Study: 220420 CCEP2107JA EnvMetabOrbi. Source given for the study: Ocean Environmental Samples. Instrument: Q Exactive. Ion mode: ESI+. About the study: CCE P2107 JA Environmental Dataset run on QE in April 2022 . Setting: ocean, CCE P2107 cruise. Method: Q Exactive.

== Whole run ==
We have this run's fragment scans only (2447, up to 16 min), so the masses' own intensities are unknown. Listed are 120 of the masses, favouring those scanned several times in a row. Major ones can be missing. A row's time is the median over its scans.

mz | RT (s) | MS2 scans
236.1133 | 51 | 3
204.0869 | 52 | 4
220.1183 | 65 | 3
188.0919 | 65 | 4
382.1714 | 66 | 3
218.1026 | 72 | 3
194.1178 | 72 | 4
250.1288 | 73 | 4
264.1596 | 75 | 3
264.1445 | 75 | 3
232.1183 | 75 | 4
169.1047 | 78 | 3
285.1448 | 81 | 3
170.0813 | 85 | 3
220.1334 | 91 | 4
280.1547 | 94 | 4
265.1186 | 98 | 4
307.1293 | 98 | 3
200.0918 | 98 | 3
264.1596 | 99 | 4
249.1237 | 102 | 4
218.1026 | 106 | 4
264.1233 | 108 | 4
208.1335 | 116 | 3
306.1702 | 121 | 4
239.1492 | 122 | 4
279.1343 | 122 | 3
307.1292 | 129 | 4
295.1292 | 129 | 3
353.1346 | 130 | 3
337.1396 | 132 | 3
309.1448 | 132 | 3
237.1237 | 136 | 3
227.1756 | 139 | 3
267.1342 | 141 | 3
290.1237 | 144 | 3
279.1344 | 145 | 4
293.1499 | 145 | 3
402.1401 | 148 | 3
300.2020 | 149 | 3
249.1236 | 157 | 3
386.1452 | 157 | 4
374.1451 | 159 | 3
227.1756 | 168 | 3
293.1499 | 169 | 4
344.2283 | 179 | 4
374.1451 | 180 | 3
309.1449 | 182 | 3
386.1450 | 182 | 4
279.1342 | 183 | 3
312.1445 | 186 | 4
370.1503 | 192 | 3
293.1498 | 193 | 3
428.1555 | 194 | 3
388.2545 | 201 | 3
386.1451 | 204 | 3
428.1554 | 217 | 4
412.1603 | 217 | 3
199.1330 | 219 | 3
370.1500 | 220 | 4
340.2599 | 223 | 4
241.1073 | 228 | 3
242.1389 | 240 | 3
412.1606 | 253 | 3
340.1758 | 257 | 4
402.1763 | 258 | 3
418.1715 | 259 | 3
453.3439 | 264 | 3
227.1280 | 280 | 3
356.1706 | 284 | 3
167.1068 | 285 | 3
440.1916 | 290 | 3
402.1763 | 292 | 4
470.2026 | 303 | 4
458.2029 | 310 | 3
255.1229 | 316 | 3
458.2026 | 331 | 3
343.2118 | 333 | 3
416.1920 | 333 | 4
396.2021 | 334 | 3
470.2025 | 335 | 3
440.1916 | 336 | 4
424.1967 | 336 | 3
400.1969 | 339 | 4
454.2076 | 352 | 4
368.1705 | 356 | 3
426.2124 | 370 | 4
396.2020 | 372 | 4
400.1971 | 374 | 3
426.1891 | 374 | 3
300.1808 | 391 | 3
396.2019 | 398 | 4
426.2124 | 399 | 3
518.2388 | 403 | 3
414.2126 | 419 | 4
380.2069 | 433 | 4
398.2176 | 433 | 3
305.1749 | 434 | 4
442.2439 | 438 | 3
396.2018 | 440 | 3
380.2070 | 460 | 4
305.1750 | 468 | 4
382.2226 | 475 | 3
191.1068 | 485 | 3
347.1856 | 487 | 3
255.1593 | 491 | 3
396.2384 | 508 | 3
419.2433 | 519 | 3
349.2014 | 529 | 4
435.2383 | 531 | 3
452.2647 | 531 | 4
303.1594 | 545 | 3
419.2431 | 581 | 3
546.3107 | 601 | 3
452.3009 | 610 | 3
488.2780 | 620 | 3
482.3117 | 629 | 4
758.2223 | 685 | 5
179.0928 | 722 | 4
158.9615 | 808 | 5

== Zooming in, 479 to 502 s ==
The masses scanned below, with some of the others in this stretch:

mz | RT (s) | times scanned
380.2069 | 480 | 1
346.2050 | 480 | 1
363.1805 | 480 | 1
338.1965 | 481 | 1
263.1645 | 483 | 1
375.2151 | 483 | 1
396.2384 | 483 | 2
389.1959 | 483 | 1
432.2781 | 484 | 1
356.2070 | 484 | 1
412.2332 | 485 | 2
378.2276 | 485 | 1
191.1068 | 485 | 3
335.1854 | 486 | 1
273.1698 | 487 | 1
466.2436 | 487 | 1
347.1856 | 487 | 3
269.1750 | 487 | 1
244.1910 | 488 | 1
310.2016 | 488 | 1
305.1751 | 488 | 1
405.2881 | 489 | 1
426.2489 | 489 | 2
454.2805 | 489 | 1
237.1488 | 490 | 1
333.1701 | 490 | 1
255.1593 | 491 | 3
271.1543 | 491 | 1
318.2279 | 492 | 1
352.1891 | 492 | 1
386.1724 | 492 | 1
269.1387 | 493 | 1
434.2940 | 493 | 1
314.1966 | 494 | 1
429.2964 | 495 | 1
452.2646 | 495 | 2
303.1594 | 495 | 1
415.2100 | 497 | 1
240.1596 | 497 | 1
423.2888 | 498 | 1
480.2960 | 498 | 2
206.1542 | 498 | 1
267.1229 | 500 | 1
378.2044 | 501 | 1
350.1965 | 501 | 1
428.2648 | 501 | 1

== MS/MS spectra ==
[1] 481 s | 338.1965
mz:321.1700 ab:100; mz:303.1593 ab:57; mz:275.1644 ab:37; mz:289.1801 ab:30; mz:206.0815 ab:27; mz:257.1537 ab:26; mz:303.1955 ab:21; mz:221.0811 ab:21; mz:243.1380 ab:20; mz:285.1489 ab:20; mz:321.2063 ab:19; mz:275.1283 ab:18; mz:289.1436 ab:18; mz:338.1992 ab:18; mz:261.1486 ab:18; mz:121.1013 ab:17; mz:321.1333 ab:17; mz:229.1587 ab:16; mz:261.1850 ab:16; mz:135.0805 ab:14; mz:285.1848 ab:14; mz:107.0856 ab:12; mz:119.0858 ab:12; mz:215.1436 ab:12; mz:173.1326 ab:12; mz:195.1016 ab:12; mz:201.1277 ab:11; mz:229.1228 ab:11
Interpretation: Ion formula C18H28NO5+; adduct and structure open. Estimated probability 1.00.
Assigned peaks:
- 107.0856 = C8H11+
- 119.0858 = C9H11+
- 135.0805 = C9H11O+
- 173.1326 = C13H17+
- 195.1016 = C11H15O3+
- 201.1277 = C14H17O+
- 206.0815 = C11H12NO3+
- 215.1436 = C15H19O+
- 221.0811 = C12H13O4+
- 229.1228 = C15H17O2+
- 229.1587 = C16H21O+
- 243.1380 = C16H19O2+
- 257.1537 = C17H21O2+
- 261.1486 = C16H21O3+
- 261.1850 = C17H25O2+
- 275.1283 = C16H19O4+
- 275.1644 = C17H23O3+
- 285.1489 = C18H21O3+
- 289.1436 = C17H21O4+
- 303.1593 = C18H23O4+
- 321.1700 = C18H25O5+
- 338.1992 = precursor

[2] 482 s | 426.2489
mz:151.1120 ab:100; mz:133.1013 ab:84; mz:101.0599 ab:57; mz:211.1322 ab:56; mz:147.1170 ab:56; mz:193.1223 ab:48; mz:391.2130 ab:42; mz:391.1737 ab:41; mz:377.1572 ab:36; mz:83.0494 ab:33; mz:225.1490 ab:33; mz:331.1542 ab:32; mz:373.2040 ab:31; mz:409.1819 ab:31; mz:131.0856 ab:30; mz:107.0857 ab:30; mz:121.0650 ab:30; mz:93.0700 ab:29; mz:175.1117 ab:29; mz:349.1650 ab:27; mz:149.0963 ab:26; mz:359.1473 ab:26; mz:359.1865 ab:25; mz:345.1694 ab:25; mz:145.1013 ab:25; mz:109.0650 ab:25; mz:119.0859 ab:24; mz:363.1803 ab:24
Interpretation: Ion formula probably C22H36NO7+. Estimated probability 0.80.
Assigned peaks:
- 83.0494 = C5H7O+
- 93.0700 = C7H9+
- 101.0599 = C5H9O2+
- 107.0857 = C8H11+
- 109.0650 = C7H9O+
- 119.0859 = C9H11+
- 121.0650 = C8H9O+
- 147.1170 = C11H15+
- 151.1120 = C10H15O+
- 175.1117 = C12H15O+
- 193.1223 = C12H17O2+
- 211.1322 = C12H19O3+
- 225.1490 = C13H21O3+
- 331.1542 = C19H23O5+
- 345.1694 = C20H25O5+
- 349.1650 = C19H25O6+
- 359.1865 = C21H27O5+
- 363.1803 = C20H27O6+
- 391.2130 = C22H31O6+

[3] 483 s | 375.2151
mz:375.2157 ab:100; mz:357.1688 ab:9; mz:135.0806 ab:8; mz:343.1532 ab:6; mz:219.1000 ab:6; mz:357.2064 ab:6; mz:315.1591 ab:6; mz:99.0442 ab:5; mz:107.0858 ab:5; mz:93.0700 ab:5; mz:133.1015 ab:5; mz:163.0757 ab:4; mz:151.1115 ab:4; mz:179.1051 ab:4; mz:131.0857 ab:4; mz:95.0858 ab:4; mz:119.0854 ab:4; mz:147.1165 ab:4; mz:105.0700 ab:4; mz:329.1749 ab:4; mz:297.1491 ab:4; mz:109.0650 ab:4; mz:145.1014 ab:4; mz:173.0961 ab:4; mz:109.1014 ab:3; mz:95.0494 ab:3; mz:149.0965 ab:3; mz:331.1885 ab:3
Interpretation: Ion formula probably C20H32NaO5+. This ion alone may not settle the call. Estimated probability 0.84.
Assigned peaks:
- 93.0700 = C7H9+
- 95.0494 = C6H7O+
- 95.0858 = C7H11+
- 99.0442 = C5H7O2+
- 105.0700 = C8H9+
- 107.0858 = C8H11+
- 109.0650 = C7H9O+
- 109.1014 = C8H13+
- 119.0854 = C9H11+
- 135.0806 = C9H11O+
- 147.1165 = C11H15+
- 151.1115 = C10H15O+
- 163.0757 = C10H11O2+
- 173.0961 = C12H13O+
- 179.1051 = C9H16NaO2+
- 219.1000 = C11H16NaO3+
- 331.1885 = C18H28NaO4+
- 375.2157 = precursor

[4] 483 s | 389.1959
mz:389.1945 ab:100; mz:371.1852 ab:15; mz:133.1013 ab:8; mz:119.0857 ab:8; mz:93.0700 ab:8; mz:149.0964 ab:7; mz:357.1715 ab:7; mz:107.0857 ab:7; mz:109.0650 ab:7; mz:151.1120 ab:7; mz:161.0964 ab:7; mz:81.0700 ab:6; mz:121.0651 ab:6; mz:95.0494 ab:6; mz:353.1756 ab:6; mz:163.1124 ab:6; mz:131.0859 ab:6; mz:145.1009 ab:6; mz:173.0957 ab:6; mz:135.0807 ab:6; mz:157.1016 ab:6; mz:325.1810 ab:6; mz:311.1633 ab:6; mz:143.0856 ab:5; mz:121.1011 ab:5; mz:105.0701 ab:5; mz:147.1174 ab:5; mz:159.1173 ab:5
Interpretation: Ion formula C22H29O6+; adduct and structure open. Estimated probability 0.99.
Assigned peaks:
- 81.0700 = C6H9+
- 93.0700 = C7H9+
- 95.0494 = C6H7O+
- 105.0701 = C8H9+
- 107.0857 = C8H11+
- 109.0650 = C7H9O+
- 119.0857 = C9H11+
- 121.0651 = C8H9O+
- 135.0807 = C9H11O+
- 143.0856 = C11H11+
- 147.1174 = C11H15+
- 151.1120 = C10H15O+
- 157.1016 = C12H13+
- 159.1173 = C12H15+
- 161.0964 = C11H13O+
- 163.1124 = C11H15O+
- 173.0957 = C12H13O+
- 325.1810 = C21H25O3+
- 353.1756 = C22H25O4+
- 371.1852 = C22H27O5+
- 389.1945 = precursor

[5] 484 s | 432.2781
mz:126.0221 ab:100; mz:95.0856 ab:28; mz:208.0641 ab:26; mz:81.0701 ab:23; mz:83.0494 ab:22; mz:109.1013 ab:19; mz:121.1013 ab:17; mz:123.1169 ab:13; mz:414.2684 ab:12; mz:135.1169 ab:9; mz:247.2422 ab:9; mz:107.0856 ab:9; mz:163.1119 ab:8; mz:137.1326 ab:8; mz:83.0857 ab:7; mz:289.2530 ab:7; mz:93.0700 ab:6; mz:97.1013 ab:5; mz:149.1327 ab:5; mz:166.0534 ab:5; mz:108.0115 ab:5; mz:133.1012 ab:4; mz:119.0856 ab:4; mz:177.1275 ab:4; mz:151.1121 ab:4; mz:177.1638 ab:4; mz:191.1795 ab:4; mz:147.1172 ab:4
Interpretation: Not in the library, but it fragments like FA 20:3 amide of taurine offset by +18.0106 = +H2O. (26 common, 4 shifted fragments) That gives C22H42NO5S+. The link is tentative.
Assigned peaks:
- 81.0701 = C6H9+
- 93.0700 = C7H9+
- 95.0856 = C7H11+
- 107.0856 = C8H11+
- 108.0115 = C2H6NO2S+
- 109.1013 = C8H13+
- 119.0856 = C9H11+
- 123.1169 = C9H15+
- 126.0221 = C2H8NO3S+
- 135.1169 = C10H15+
- 137.1326 = C10H17+
- 147.1172 = C11H15+
- 149.1327 = C11H17+
- 151.1121 = C10H15O+
- 163.1119 = C11H15O+
- 177.1275 = C12H17O+
- 177.1638 = C13H21+
- 191.1795 = C14H23+
- 208.0641 = C7H14NO4S+
- 289.2530 = C20H33O+
- 414.2684 = C22H40NO4S+

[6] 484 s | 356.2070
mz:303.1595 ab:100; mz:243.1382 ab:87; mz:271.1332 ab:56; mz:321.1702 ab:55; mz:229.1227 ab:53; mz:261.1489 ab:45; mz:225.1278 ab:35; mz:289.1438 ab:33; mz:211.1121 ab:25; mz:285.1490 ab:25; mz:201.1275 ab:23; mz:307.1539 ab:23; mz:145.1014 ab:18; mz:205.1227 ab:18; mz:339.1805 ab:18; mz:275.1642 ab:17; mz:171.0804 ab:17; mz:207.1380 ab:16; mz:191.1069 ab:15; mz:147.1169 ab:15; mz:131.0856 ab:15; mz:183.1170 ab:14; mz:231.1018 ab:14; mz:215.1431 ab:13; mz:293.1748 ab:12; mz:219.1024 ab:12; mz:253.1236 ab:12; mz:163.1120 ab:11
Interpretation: Likely formula C18H26O6 ([M+NH4]+, ion C18H30NO6+). Estimated probability 0.96.
Assigned peaks:
- 147.1169 = C11H15+
- 163.1120 = C11H15O+
- 171.0804 = C12H11O+
- 183.1170 = C14H15+
- 191.1069 = C12H15O2+
- 205.1227 = C13H17O2+
- 207.1380 = C13H19O2+
- 211.1121 = C15H15O+
- 215.1431 = C15H19O+
- 225.1278 = C16H17O+
- 229.1227 = C15H17O2+
- 243.1382 = C16H19O2+
- 253.1236 = C17H17O2+
- 261.1489 = C16H21O3+
- 271.1332 = C17H19O3+
- 275.1642 = C17H23O3+
- 285.1490 = C18H21O3+
- 289.1438 = C17H21O4+
- 293.1748 = C17H25O4+
- 303.1595 = C18H23O4+
- 307.1539 = C17H23O5+
- 321.1702 = C18H25O5+
- 339.1805 = C18H27O6+

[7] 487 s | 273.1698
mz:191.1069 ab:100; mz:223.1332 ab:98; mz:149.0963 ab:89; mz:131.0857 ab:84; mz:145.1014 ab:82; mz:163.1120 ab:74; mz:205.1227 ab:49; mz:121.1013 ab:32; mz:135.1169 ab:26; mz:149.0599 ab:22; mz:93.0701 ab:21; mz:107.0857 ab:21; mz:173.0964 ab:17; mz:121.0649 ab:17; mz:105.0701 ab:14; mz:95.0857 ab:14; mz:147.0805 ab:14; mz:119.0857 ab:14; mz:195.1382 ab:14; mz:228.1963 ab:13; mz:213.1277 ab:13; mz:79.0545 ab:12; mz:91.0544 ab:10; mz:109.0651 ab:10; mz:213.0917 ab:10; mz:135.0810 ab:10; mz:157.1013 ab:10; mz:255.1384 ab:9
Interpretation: Likely formula C14H24O5 ([M+H]+, ion C14H25O5+). Estimated probability 0.96.
Assigned peaks:
- 79.0545 = C6H7+
- 91.0544 = C7H7+
- 93.0701 = C7H9+
- 95.0857 = C7H11+
- 105.0701 = C8H9+
- 107.0857 = C8H11+
- 109.0651 = C7H9O+
- 119.0857 = C9H11+
- 121.0649 = C8H9O+
- 135.0810 = C9H11O+
- 135.1169 = C10H15+
- 147.0805 = C10H11O+
- 149.0599 = C9H9O2+
- 157.1013 = C12H13+
- 163.1120 = C11H15O+
- 173.0964 = C12H13O+
- 191.1069 = C12H15O2+
- 195.1382 = C12H19O2+
- 205.1227 = C13H17O2+
- 223.1332 = C13H19O3+

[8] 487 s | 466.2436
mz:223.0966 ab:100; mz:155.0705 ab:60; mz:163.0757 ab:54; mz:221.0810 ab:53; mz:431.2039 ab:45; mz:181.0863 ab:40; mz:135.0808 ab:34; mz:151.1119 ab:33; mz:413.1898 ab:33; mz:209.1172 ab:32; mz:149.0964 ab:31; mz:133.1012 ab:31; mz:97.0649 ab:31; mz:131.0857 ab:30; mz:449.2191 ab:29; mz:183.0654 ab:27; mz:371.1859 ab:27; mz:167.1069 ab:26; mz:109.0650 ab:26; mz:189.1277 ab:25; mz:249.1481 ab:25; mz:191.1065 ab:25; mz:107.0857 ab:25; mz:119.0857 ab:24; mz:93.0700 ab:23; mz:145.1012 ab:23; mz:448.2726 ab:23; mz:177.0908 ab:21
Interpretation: Likely formula C24H32O8 ([M+NH4]+, ion C24H36NO8+). Estimated probability 0.98.
Assigned peaks:
- 93.0700 = C7H9+
- 97.0649 = C6H9O+
- 107.0857 = C8H11+
- 109.0650 = C7H9O+
- 119.0857 = C9H11+
- 135.0808 = C9H11O+
- 151.1119 = C10H15O+
- 155.0705 = C8H11O3+
- 163.0757 = C10H11O2+
- 167.1069 = C10H15O2+
- 177.0908 = C11H13O2+
- 181.0863 = C10H13O3+
- 183.0654 = C9H11O4+
- 189.1277 = C13H17O+
- 191.1065 = C12H15O2+
- 209.1172 = C12H17O3+
- 221.0810 = C12H13O4+
- 223.0966 = C12H15O4+
- 249.1481 = C15H21O3+
- 371.1859 = C22H27O5+

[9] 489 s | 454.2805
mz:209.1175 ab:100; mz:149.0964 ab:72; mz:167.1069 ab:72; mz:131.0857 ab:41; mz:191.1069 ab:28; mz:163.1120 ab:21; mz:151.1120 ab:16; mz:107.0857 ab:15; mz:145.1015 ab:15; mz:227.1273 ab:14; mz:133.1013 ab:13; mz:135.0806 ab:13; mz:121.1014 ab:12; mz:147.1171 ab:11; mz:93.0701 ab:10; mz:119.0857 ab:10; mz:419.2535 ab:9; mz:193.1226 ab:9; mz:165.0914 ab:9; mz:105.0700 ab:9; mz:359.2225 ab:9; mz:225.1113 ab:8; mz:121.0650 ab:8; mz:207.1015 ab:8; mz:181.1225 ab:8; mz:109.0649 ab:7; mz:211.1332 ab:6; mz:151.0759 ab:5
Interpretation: Likely formula C24H36O7 ([M+NH4]+, ion C24H40NO7+). Estimated probability 1.00.
Assigned peaks:
- 93.0701 = C7H9+
- 105.0700 = C8H9+
- 107.0857 = C8H11+
- 109.0649 = C7H9O+
- 119.0857 = C9H11+
- 121.0650 = C8H9O+
- 135.0806 = C9H11O+
- 147.1171 = C11H15+
- 151.0759 = C9H11O2+
- 151.1120 = C10H15O+
- 163.1120 = C11H15O+
- 165.0914 = C10H13O2+
- 167.1069 = C10H15O2+
- 181.1225 = C11H17O2+
- 191.1069 = C12H15O2+
- 193.1226 = C12H17O2+
- 207.1015 = C12H15O3+
- 209.1175 = C12H17O3+
- 211.1332 = C12H19O3+
- 227.1273 = C12H19O4+
- 359.2225 = C22H31O4+

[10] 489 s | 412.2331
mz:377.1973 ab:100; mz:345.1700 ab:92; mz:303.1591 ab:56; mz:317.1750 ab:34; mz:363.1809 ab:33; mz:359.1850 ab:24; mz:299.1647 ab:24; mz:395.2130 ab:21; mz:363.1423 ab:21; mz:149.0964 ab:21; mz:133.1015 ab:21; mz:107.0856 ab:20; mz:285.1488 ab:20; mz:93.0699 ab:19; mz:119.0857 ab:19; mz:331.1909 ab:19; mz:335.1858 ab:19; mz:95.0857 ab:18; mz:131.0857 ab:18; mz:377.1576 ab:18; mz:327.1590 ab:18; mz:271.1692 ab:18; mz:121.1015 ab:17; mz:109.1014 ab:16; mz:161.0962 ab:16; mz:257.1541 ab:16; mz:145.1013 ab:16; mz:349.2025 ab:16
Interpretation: Likely formula C21H30O7 ([M+NH4]+, ion C21H34NO7+). Estimated probability 0.95.
Assigned peaks:
- 93.0699 = C7H9+
- 95.0857 = C7H11+
- 107.0856 = C8H11+
- 109.1014 = C8H13+
- 119.0857 = C9H11+
- 161.0962 = C11H13O+
- 271.1692 = C18H23O2+
- 285.1488 = C18H21O3+
- 299.1647 = C19H23O3+
- 303.1591 = C18H23O4+
- 317.1750 = C19H25O4+
- 327.1590 = C20H23O4+
- 331.1909 = C20H27O4+
- 335.1858 = C19H27O5+
- 345.1700 = C20H25O5+
- 359.1850 = C21H27O5+
- 363.1809 = C20H27O6+
- 377.1973 = C21H29O6+

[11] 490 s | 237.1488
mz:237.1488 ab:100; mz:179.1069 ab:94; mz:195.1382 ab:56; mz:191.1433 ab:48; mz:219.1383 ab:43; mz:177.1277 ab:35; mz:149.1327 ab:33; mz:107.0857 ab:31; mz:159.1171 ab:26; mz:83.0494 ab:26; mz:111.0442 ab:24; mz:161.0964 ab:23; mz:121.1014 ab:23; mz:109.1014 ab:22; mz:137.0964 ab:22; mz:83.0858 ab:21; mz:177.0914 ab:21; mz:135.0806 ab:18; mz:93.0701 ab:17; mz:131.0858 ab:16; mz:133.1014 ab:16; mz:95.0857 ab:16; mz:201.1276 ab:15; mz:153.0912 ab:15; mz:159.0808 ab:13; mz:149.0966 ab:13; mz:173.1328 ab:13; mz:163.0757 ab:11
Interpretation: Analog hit: Dihydroartemisinin | CC1CCC2C(C)C(O)OC3OC4(C)CCC1C32OO4 | [M+H-2H2O]+ | delta -12.0000 | -C. (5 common, 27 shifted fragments) That gives C14H21O3+. The link is tentative.
Assigned peaks:
- 83.0494 = C5H7O+
- 83.0858 = C6H11+
- 93.0701 = C7H9+
- 95.0857 = C7H11+
- 107.0857 = C8H11+
- 109.1014 = C8H13+
- 135.0806 = C9H11O+
- 137.0964 = C9H13O+
- 149.1327 = C11H17+
- 159.1171 = C12H15+
- 161.0964 = C11H13O+
- 173.1328 = C13H17+
- 177.1277 = C12H17O+
- 179.1069 = C11H15O2+
- 191.1433 = C13H19O+
- 201.1276 = C14H17O+
- 219.1383 = C14H19O2+
- 237.1488 = precursor

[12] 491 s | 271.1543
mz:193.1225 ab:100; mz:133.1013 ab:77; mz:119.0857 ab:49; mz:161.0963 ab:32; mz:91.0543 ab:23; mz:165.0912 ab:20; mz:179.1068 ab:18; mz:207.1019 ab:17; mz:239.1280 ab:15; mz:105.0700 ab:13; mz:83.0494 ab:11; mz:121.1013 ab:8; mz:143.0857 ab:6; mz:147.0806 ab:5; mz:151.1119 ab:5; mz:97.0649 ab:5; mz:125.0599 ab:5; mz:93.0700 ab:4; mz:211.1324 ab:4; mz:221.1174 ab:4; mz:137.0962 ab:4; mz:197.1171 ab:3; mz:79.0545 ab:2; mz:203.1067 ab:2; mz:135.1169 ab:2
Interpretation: Likely formula C14H22O5 ([M+H]+, ion C14H23O5+). Estimated probability 0.95.
Assigned peaks:
- 83.0494 = C5H7O+
- 91.0543 = C7H7+
- 93.0700 = C7H9+
- 97.0649 = C6H9O+
- 105.0700 = C8H9+
- 119.0857 = C9H11+
- 125.0599 = C7H9O2+
- 143.0857 = C11H11+
- 147.0806 = C10H11O+
- 151.1119 = C10H15O+
- 161.0963 = C11H13O+
- 165.0912 = C10H13O2+
- 179.1068 = C11H15O2+
- 193.1225 = C12H17O2+
- 207.1019 = C12H15O3+
- 211.1324 = C12H19O3+
- 239.1280 = C13H19O4+

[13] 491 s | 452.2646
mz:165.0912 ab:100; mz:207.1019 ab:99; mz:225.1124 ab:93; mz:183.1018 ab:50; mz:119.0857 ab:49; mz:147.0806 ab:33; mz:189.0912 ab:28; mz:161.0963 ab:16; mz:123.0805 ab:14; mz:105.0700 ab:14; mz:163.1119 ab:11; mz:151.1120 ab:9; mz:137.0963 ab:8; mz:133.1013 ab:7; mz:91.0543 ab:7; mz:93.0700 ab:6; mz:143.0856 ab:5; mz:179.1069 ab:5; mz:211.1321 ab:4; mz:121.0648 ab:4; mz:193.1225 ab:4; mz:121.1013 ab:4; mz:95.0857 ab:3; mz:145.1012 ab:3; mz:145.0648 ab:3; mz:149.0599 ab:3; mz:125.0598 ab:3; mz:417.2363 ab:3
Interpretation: Likely formula C24H34O7 ([M+NH4]+, ion C24H38NO7+). Estimated probability 0.99.
Assigned peaks:
- 91.0543 = C7H7+
- 93.0700 = C7H9+
- 105.0700 = C8H9+
- 119.0857 = C9H11+
- 121.0648 = C8H9O+
- 123.0805 = C8H11O+
- 137.0963 = C9H13O+
- 143.0856 = C11H11+
- 147.0806 = C10H11O+
- 151.1120 = C10H15O+
- 161.0963 = C11H13O+
- 163.1119 = C11H15O+
- 165.0912 = C10H13O2+
- 179.1069 = C11H15O2+
- 183.1018 = C10H15O3+
- 189.0912 = C12H13O2+
- 207.1019 = C12H15O3+
- 225.1124 = C12H17O4+

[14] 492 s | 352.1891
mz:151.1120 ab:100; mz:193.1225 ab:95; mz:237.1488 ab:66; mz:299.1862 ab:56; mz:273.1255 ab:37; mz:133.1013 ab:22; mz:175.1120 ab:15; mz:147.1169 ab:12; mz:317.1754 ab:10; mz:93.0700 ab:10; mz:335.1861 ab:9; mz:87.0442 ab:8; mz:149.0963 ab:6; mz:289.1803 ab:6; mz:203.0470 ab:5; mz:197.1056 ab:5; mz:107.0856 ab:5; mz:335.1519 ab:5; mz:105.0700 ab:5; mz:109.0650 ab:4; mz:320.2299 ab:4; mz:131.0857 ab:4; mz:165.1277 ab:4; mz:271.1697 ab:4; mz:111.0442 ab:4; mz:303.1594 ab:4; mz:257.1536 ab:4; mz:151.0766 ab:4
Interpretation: By mass alone: 151.1120 C10H15O+, 147.1169 C11H15+, 107.0856 C8H11+, 93.0700 C7H9+, 87.0442 C4H7O2+. Formula: undetermined. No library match.

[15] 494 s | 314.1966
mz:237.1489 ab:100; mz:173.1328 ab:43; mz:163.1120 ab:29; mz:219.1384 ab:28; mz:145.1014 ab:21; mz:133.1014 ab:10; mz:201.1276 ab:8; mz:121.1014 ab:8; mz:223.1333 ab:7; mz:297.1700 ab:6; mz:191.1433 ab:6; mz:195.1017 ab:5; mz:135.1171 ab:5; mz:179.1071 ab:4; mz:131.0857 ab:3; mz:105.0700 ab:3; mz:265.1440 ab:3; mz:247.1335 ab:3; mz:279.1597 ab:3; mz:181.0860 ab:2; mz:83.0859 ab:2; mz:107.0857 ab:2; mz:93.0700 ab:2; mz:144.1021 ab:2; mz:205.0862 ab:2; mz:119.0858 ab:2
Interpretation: Ion formula C16H28NO5+; adduct and structure open. Estimated probability 1.00.
Assigned peaks:
- 135.1171 = C10H15+
- 163.1120 = C11H15O+
- 173.1328 = C13H17+
- 191.1433 = C13H19O+
- 195.1017 = C11H15O3+
- 201.1276 = C14H17O+
- 219.1384 = C14H19O2+
- 223.1333 = C13H19O3+
- 237.1489 = C14H21O3+
- 297.1700 = C16H25O5+

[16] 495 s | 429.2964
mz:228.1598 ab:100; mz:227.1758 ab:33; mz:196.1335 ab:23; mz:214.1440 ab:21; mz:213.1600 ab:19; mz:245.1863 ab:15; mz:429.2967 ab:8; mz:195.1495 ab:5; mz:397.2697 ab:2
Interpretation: Likely formula C22H40N2O6 ([M+H]+, ion C22H41N2O6+). Estimated probability 0.98.
Assigned peaks:
- 195.1495 = C11H19N2O+
- 196.1335 = C11H18NO2+
- 213.1600 = C11H21N2O2+
- 214.1440 = C11H20NO3+
- 227.1758 = C12H23N2O2+
- 228.1598 = C12H22NO3+
- 245.1863 = C12H25N2O3+
- 429.2967 = precursor

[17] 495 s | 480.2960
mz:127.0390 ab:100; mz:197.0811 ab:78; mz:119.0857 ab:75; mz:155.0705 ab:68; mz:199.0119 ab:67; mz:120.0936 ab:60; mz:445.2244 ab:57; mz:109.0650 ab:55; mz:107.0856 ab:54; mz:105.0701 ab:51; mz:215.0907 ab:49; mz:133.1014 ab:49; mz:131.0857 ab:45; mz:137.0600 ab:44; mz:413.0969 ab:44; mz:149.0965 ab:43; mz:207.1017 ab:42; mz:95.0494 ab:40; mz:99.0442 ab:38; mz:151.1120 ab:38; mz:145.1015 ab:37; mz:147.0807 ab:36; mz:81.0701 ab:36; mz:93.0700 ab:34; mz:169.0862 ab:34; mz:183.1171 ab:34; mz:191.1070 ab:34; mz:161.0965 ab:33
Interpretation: Ion formula C26H42NO7+; adduct and structure open. Estimated probability 0.99.
Assigned peaks:
- 81.0701 = C6H9+
- 93.0700 = C7H9+
- 95.0494 = C6H7O+
- 99.0442 = C5H7O2+
- 105.0701 = C8H9+
- 107.0856 = C8H11+
- 109.0650 = C7H9O+
- 119.0857 = C9H11+
- 120.0936 = C9H12+•
- 127.0390 = C6H7O3+
- 137.0600 = C8H9O2+
- 147.0807 = C10H11O+
- 151.1120 = C10H15O+
- 155.0705 = C8H11O3+
- 161.0965 = C11H13O+
- 169.0862 = C9H13O3+
- 183.1171 = C14H15+
- 191.1070 = C12H15O2+
- 197.0811 = C10H13O4+
- 199.0119 = C7H5NO6+•
- 207.1017 = C12H15O3+
- 215.0907 = C10H15O5+

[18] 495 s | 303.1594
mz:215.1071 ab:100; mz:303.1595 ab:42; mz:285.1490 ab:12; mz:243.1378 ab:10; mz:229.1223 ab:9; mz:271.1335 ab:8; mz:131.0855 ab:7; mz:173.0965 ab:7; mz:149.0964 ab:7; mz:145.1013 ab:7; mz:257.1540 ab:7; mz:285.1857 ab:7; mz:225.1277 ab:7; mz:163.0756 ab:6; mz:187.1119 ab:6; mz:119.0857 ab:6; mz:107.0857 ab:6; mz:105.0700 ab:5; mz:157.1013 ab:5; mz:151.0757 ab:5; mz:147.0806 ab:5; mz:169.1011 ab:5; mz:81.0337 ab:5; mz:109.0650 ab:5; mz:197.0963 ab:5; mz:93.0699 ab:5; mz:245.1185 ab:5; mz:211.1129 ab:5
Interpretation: Ion formula C18H23O4+; adduct and structure open. Estimated probability 0.99.
Assigned peaks:
- 81.0337 = C5H5O+
- 93.0699 = C7H9+
- 105.0700 = C8H9+
- 107.0857 = C8H11+
- 109.0650 = C7H9O+
- 119.0857 = C9H11+
- 147.0806 = C10H11O+
- 151.0757 = C9H11O2+
- 157.1013 = C12H13+
- 163.0756 = C10H11O2+
- 169.1011 = C13H13+
- 173.0965 = C12H13O+
- 187.1119 = C13H15O+
- 197.0963 = C14H13O+
- 211.1129 = C15H15O+
- 215.1071 = C14H15O2+
- 225.1277 = C16H17O+
- 229.1223 = C15H17O2+
- 243.1378 = C16H19O2+
- 257.1540 = C17H21O2+
- 271.1335 = C17H19O3+
- 285.1490 = C18H21O3+
- 303.1595 = precursor

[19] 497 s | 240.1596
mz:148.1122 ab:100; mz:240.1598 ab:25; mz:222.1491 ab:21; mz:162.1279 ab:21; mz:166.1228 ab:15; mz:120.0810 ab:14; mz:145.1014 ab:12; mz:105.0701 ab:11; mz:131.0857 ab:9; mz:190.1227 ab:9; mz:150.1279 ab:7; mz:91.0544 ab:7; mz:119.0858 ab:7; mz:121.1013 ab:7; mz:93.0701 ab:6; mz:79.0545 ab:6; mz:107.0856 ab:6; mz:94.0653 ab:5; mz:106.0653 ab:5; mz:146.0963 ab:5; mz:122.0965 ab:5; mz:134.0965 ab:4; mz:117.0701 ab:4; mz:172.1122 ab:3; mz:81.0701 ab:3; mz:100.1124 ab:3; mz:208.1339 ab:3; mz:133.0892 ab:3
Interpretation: Ion formula C13H22NO3+; adduct and structure open. Estimated probability 1.00.
Assigned peaks:
- 79.0545 = C6H7+
- 91.0544 = C7H7+
- 93.0701 = C7H9+
- 94.0653 = C6H8N+
- 105.0701 = C8H9+
- 106.0653 = C7H8N+
- 107.0856 = C8H11+
- 119.0858 = C9H11+
- 120.0810 = C8H10N+
- 122.0965 = C8H12N+
- 146.0963 = C10H12N+
- 148.1122 = C10H14N+
- 150.1279 = C10H16N+
- 162.1279 = C11H16N+
- 166.1228 = C10H16NO+
- 190.1227 = C12H16NO+
- 222.1491 = C13H20NO2+
- 240.1598 = precursor

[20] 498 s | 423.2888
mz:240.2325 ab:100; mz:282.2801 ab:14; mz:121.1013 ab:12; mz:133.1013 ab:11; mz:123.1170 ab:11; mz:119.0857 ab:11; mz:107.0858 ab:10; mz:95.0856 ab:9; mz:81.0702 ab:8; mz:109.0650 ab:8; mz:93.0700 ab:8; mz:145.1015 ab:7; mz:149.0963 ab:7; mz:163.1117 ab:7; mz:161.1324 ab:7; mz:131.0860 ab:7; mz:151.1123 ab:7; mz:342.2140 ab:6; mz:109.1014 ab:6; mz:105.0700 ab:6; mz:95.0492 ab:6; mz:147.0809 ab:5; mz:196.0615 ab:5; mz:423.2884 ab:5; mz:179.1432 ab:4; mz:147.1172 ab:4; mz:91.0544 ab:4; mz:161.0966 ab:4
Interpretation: By mass alone: 163.1117 C11H15O+, 161.1324 C12H17+, 151.1123 C10H15O+, 123.1170 C9H15+, 119.0857 C9H11+, 109.1014 C8H13+, 109.0650 C7H9O+, 107.0858 C8H11+, 105.0700 C8H9+, 95.0856 C7H11+, 95.0492 C6H7O+, 93.0700 C7H9+, 81.0702 C6H9+. Formula: undetermined. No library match.

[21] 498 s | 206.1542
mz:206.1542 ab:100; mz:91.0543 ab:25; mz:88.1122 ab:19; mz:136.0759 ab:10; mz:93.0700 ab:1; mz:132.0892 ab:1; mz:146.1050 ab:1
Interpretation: Likely formula C13H19NO ([M+H]+, ion C13H20NO+). Estimated probability 1.00. Likely class: Benzene and substituted derivatives.
Structure candidates for C13H19NO [M+H]+, most likely first:
- N-pentyl-2-phenylacetamide, CCCCCNC(=O)Cc1ccccc1: 0.09
- N-(2-methylbutyl)-2-phenylacetamide, CCC(C)CNC(=O)Cc1ccccc1: 0.07
- something else: 0.84
Assigned peaks:
- 88.1122 = C5H14N+
- 91.0543 = C7H7+
- 93.0700 = C7H9+
- 136.0759 = C8H10NO+
- 206.1542 = precursor

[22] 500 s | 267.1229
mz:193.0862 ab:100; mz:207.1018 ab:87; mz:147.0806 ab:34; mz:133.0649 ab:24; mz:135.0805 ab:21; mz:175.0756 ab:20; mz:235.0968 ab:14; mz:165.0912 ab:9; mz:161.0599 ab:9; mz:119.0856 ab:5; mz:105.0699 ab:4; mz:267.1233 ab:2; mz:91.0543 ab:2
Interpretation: Ion formula C14H19O5+; adduct and structure open. Estimated probability 1.00.
Assigned peaks:
- 119.0856 = C9H11+
- 133.0649 = C9H9O+
- 135.0805 = C9H11O+
- 147.0806 = C10H11O+
- 161.0599 = C10H9O2+
- 165.0912 = C10H13O2+
- 175.0756 = C11H11O2+
- 193.0862 = C11H13O3+
- 207.1018 = C12H15O3+
- 235.0968 = C13H15O4+
- 267.1233 = precursor

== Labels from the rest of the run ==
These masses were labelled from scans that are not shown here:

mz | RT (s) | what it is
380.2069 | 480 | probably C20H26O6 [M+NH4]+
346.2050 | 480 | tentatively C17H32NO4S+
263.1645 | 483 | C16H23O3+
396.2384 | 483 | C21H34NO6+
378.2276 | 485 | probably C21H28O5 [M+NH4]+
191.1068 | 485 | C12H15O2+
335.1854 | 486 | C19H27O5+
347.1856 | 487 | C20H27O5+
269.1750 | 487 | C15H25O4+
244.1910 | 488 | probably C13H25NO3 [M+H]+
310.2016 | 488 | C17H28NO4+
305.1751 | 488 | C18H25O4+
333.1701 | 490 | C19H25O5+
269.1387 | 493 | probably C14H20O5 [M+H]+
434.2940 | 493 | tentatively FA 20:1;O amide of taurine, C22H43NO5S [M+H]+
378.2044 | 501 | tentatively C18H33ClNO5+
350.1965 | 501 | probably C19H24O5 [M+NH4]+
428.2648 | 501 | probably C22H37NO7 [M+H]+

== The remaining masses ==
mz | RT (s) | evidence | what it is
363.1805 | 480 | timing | probably [M+H]+ of the molecule that gives 380.2069 (C20H26O6)
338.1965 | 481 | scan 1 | C18H28NO5+
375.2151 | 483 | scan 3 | tentatively C20H32NaO5+
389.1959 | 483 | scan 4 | C22H29O6+
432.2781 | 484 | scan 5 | C22H42NO5S+
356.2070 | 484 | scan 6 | probably C18H26O6 [M+NH4]+
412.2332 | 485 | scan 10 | probably C21H30O7 [M+NH4]+
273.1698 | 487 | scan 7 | probably C14H24O5 [M+H]+
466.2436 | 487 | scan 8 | probably C24H32O8 [M+NH4]+
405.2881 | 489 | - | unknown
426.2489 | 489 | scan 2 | tentatively C22H36NO7+
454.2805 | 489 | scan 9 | probably C24H36O7 [M+NH4]+
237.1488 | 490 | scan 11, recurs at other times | C14H21O3+ (perhaps background, or a peak's tail)
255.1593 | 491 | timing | probably [M+H-H2O]+ of the molecule that gives 273.1698 (C14H24O5)
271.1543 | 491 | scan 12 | probably C14H22O5 [M+H]+
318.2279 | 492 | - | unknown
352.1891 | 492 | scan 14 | unknown
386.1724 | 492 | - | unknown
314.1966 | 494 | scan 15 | C16H28NO5+
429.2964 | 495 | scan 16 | probably C22H40N2O6 [M+H]+
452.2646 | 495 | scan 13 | probably C24H34O7 [M+NH4]+
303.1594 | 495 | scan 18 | C18H23O4+
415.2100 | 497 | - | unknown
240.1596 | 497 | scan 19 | C13H22NO3+
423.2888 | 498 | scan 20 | unknown
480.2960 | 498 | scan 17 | C26H42NO7+
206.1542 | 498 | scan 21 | probably C13H19NO [M+H]+
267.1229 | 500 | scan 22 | C14H19O5+

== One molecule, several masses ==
- At 480 s, 2 masses probably come from one molecule, C20H26O6: 380.2069 [M+NH4]+ and 363.1805 [M+H]+.
- At 487 s, 2 masses probably come from one molecule, C14H24O5: 273.1698 [M+H]+ and 255.1593 [M+H-H2O]+.